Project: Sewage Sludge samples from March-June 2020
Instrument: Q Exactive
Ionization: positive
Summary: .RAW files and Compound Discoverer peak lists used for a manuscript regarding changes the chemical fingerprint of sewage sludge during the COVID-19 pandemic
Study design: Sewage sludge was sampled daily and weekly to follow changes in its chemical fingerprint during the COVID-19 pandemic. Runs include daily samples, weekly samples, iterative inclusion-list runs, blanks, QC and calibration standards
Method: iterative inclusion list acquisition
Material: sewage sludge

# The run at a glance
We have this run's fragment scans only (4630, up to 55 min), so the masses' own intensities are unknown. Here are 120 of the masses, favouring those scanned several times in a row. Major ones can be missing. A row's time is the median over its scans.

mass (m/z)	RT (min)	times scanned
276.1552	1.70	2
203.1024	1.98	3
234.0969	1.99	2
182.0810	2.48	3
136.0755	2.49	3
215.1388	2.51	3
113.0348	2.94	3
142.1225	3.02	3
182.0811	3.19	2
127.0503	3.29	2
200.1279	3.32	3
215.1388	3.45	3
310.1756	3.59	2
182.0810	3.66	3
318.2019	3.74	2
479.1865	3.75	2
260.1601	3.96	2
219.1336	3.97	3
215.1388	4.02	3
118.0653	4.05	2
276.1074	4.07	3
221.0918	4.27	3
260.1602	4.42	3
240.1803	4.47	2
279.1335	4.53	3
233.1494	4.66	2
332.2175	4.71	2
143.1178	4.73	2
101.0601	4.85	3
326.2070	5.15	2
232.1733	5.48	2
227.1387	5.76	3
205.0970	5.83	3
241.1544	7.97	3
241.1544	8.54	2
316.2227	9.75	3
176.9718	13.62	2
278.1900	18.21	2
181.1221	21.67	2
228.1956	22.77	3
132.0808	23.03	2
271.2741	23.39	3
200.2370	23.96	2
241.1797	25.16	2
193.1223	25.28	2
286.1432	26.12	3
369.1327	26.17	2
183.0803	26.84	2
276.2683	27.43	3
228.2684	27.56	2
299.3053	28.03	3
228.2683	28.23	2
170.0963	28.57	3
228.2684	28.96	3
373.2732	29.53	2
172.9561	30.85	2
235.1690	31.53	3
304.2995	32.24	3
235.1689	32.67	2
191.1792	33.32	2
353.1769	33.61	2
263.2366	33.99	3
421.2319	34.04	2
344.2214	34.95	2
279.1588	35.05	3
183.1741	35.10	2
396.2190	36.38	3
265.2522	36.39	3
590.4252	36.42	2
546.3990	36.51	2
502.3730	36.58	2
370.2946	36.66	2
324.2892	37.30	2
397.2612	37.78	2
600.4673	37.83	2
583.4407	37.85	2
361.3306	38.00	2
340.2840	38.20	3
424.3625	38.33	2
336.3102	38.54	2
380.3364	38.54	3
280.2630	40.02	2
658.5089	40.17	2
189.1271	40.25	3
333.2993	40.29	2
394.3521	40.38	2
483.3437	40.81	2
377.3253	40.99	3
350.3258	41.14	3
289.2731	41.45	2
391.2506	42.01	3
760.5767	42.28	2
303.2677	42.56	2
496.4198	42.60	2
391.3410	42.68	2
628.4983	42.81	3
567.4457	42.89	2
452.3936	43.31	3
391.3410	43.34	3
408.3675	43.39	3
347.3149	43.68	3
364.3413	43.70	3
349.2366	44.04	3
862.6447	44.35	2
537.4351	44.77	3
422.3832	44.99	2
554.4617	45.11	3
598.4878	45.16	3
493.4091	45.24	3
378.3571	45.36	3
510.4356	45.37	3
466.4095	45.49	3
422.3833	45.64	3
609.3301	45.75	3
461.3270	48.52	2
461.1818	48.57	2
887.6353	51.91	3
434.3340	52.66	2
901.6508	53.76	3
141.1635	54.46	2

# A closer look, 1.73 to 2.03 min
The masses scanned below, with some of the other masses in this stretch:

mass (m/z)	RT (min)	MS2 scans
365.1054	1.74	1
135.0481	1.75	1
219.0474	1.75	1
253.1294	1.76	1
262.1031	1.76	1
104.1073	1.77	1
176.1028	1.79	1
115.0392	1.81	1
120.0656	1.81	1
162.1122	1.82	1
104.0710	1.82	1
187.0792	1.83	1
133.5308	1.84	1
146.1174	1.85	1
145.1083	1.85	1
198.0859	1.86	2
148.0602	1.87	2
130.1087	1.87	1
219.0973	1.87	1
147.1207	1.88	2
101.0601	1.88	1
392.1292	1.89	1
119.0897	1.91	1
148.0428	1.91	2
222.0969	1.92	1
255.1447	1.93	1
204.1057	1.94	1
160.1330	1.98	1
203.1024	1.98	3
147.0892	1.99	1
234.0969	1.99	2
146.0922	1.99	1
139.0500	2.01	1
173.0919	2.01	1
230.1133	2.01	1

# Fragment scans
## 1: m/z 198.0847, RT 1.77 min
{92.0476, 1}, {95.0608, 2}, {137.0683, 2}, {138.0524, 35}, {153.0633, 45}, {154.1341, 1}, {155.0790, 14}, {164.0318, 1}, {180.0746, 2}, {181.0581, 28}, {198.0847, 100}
[M+Na]+ of C6H13N3O3, probably Citrulline, NC(=O)NCCCC(N)C(=O)O. Estimated probability 0.89. Likely class: Carboxylic acids and derivatives.
Annotated peaks: 198.0847 = C6H13N3NaO3+ precursor | 181.0581 = C6H10N2NaO3+ loss of NH3 | 180.0746 = C6H11N3NaO2+ loss of H2O | 155.0790 = C5H12N2NaO2+ loss of HNCO | 153.0633 = C5H10N2NaO2+ loss of CH3NO | 138.0524 = C5H9NNaO2+ loss of CH4N2O | 137.0683 = C5H10N2NaO+ loss of CH3NO2 | 95.0608 = C5H7N2+
Chance of each structure for C6H13N3O3 [M+Na]+: Citrulline, NC(=O)NCCCC(N)C(=O)O 0.89 | not listed 0.11

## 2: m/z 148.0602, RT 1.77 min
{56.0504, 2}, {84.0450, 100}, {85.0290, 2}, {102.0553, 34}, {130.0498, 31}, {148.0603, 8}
[M+H]+ of glutamic acid (C5H9NO4); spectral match. NC(CCC(=O)O)C(=O)O. Compound class: Organic acids and derivatives / Carboxylic acids and derivatives.
Annotated peaks: 148.0603 = C5H10NO4+ precursor | 130.0498 = C5H8NO3+ loss of H2O | 102.0553 = C4H8NO2+ loss of CH2O2 | 85.0290 = C4H5O2+ loss of CH5NO2 | 84.0450 = C4H6NO+ loss of CH2O2 + H2O | 56.0504 = C3H6N+ loss of C2H4O4

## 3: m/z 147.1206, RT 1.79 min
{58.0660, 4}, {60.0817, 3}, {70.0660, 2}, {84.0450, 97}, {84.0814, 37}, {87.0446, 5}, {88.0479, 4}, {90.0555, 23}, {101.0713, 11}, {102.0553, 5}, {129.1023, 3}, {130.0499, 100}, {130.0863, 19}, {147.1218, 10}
Best ion formula, uncertain: C7H16NO2+. What was isolated is the M+1 isotope of that ion. Estimated probability 0.77.

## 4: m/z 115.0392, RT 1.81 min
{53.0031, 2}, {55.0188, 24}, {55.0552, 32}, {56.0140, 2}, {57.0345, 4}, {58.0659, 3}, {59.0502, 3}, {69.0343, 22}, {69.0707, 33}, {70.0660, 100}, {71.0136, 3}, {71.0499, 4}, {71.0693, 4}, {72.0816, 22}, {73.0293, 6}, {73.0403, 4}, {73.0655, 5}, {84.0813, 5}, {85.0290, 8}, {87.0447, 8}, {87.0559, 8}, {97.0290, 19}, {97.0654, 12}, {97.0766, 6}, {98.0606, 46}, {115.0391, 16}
Neutral losses: H2O to 97.0290, CH2O2 to 69.0343, C2H4O2 to 55.0188. Small ions: 97.0290 C5H5O2+, 87.0447 C4H7O2+, 85.0290 C4H5O2+. Formula: undetermined. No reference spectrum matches.

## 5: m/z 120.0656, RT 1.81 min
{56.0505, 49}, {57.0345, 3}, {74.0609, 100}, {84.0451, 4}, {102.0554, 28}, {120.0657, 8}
Ion C4H10NO3+, likely [M+H]+ of C4H9NO3; structure open. Estimated probability 1.00. Likely class: Carboxylic acids and derivatives.
Annotated peaks: 120.0657 = C4H10NO3+ precursor | 102.0554 = C4H8NO2+ loss of H2O | 84.0451 = C4H6NO+ loss of 2 H2O | 74.0609 = C3H8NO+ loss of CH2O2 | 56.0505 = C3H6N+ loss of CH2O2 + H2O
Chance of each structure for C4H9NO3 [M+H]+: threonine, CC(O)C(N)C(=O)O 0.14 | not listed 0.86

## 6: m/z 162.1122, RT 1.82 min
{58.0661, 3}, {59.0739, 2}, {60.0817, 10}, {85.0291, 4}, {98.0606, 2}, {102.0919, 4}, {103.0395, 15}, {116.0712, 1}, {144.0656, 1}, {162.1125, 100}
Ion formula C7H16NO3+; adduct and structure open. Estimated probability 1.00.
Annotated peaks: 162.1125 = C7H16NO3+ precursor | 116.0712 = C5H10NO2+ loss of C2H6O | 103.0395 = C4H7O3+ loss of C3H9N | 102.0919 = C5H12NO+ loss of C2H4O2 | 98.0606 = C5H8NO+ | 85.0291 = C4H5O2+ | 60.0817 = C3H10N+ | 58.0661 = C3H8N+

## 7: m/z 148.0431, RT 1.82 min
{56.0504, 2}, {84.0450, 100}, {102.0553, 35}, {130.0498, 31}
Ion formula C5H10NO2S+; adduct and structure open. Estimated probability 1.00. Likely class: Carboxylic acids and derivatives.
Annotated peaks: 102.0553 = C4H8NO2+ loss of CH2S | 84.0450 = C4H6NO+ loss of CH4OS

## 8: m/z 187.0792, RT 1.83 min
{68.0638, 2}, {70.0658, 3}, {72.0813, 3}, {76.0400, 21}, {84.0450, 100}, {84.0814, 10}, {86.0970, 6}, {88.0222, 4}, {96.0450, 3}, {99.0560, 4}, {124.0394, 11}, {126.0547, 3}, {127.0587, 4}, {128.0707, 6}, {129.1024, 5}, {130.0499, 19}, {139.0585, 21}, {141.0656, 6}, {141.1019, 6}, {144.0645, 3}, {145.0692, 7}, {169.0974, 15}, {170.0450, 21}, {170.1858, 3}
Ion C8H12NO4+, likely [M+H]+ of C8H11NO4; structure open. What was isolated is the M+1 isotope of that ion. Estimated probability 0.74.

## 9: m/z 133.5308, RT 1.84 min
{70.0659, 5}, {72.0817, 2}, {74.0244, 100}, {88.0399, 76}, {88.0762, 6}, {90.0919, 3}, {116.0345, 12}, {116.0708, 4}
Formula: undetermined. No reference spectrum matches.

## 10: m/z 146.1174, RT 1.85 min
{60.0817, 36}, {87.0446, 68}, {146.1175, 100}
Ion formula C7H16NO2+; adduct and structure open. Estimated probability 1.00.
Annotated peaks: 146.1175 = C7H16NO2+ precursor | 87.0446 = C4H7O2+ loss of C3H9N | 60.0817 = C3H10N+ loss of C4H6O2

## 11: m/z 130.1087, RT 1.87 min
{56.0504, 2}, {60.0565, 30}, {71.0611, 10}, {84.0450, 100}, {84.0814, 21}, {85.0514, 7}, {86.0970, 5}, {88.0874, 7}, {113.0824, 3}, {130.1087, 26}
Ion C4H12N5+, likely [M+H]+ of C4H11N5; structure open. Much of the strong signal is not assigned to this ion.

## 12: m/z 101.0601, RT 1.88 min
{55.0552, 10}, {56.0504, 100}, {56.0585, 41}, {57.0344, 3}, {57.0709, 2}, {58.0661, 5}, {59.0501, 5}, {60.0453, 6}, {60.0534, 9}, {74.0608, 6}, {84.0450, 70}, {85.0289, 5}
Neutral losses: CH2O2 to 55.0552. Small ions: 85.0289 C4H5O2+. Formula: undetermined. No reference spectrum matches.

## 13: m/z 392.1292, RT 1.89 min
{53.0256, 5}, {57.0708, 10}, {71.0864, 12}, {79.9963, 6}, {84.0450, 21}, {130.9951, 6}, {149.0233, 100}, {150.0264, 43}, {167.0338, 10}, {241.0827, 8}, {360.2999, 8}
Small ions: 149.0233 C8H5O3+, 84.0450 C4H6NO+. Commonly read as 149.0233 (phthalate), 84.0450 (glutamate or glutamine fragment), though other structures fit. Formula: undetermined. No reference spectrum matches.

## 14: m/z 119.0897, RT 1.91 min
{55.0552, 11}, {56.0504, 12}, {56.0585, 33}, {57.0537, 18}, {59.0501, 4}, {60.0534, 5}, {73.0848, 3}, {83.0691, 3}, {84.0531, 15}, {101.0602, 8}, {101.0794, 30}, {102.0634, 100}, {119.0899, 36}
Neutral losses: NH3 to 102.0634, H2O to 101.0794, H2O + NH3 to 84.0531. Formula: undetermined. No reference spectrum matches.

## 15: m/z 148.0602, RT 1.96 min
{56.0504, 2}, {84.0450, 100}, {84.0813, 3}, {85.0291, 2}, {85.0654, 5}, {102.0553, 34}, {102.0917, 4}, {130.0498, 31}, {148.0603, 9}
glutamic acid, C5H9NO4, [M+H]+, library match (level 2). SMILES NC(CCC(=O)O)C(=O)O. Compound class: Organic acids and derivatives / Carboxylic acids and derivatives.
Annotated peaks: 148.0603 = C5H10NO4+ precursor | 130.0498 = C5H8NO3+ loss of H2O | 102.0553 = C4H8NO2+ loss of CH2O2 | 85.0291 = C4H5O2+ loss of CH5NO2 | 84.0450 = C4H6NO+ loss of CH2O2 + H2O | 56.0504 = C3H6N+ loss of C2H4O4

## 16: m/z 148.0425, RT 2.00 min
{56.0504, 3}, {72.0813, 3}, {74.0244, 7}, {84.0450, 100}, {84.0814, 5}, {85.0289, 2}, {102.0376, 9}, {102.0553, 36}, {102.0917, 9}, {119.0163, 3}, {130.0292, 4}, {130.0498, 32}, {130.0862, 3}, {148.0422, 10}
Ion formula C5H10NO2S+; adduct and structure open. Estimated probability 1.00. Likely class: Carboxylic acids and derivatives.
Annotated peaks: 148.0422 = C5H10NO2S+ precursor | 102.0553 = C4H8NO2+ loss of CH2S | 102.0376 = C4H8NS+ loss of CH2O2 | 84.0814 = C5H10N+ loss of O2S | 84.0450 = C4H6NO+ loss of CH4OS | 74.0244 = C2H4NO2+ loss of C3H6S

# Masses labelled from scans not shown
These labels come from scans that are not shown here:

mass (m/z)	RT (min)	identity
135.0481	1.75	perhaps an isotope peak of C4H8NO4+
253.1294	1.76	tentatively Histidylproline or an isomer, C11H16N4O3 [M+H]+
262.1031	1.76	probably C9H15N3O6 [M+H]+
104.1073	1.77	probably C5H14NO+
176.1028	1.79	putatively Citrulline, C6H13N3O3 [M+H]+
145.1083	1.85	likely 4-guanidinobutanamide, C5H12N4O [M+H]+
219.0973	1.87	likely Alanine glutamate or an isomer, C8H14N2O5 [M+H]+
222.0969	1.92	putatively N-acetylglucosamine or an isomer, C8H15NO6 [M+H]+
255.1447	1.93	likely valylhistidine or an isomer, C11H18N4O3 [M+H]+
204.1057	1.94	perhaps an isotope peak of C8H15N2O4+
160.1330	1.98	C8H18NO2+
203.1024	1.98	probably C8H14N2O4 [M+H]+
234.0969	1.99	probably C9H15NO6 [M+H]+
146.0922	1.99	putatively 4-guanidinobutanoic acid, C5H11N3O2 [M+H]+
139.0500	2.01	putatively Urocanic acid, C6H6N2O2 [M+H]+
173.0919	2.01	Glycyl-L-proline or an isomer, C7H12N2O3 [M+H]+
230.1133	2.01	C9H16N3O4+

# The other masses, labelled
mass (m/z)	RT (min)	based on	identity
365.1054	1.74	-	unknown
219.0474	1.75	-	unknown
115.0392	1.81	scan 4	unknown
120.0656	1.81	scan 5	probably C4H9NO3 [M+H]+
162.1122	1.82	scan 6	C7H16NO3+
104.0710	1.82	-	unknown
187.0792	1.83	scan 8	perhaps an isotope peak of C8H12NO4+
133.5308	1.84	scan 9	unknown
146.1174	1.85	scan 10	C7H16NO2+
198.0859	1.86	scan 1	likely Citrulline, C6H13N3O3 [M+Na]+
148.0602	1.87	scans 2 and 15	putatively glutamic acid, C5H9NO4 [M+H]+
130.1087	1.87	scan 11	probably C4H11N5 [M+H]+ (the spectrum may be mixed)
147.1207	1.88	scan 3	perhaps an isotope peak of C7H16NO2+
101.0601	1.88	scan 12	unknown
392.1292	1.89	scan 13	unknown
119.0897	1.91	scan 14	unknown
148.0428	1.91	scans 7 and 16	C5H10NO2S+
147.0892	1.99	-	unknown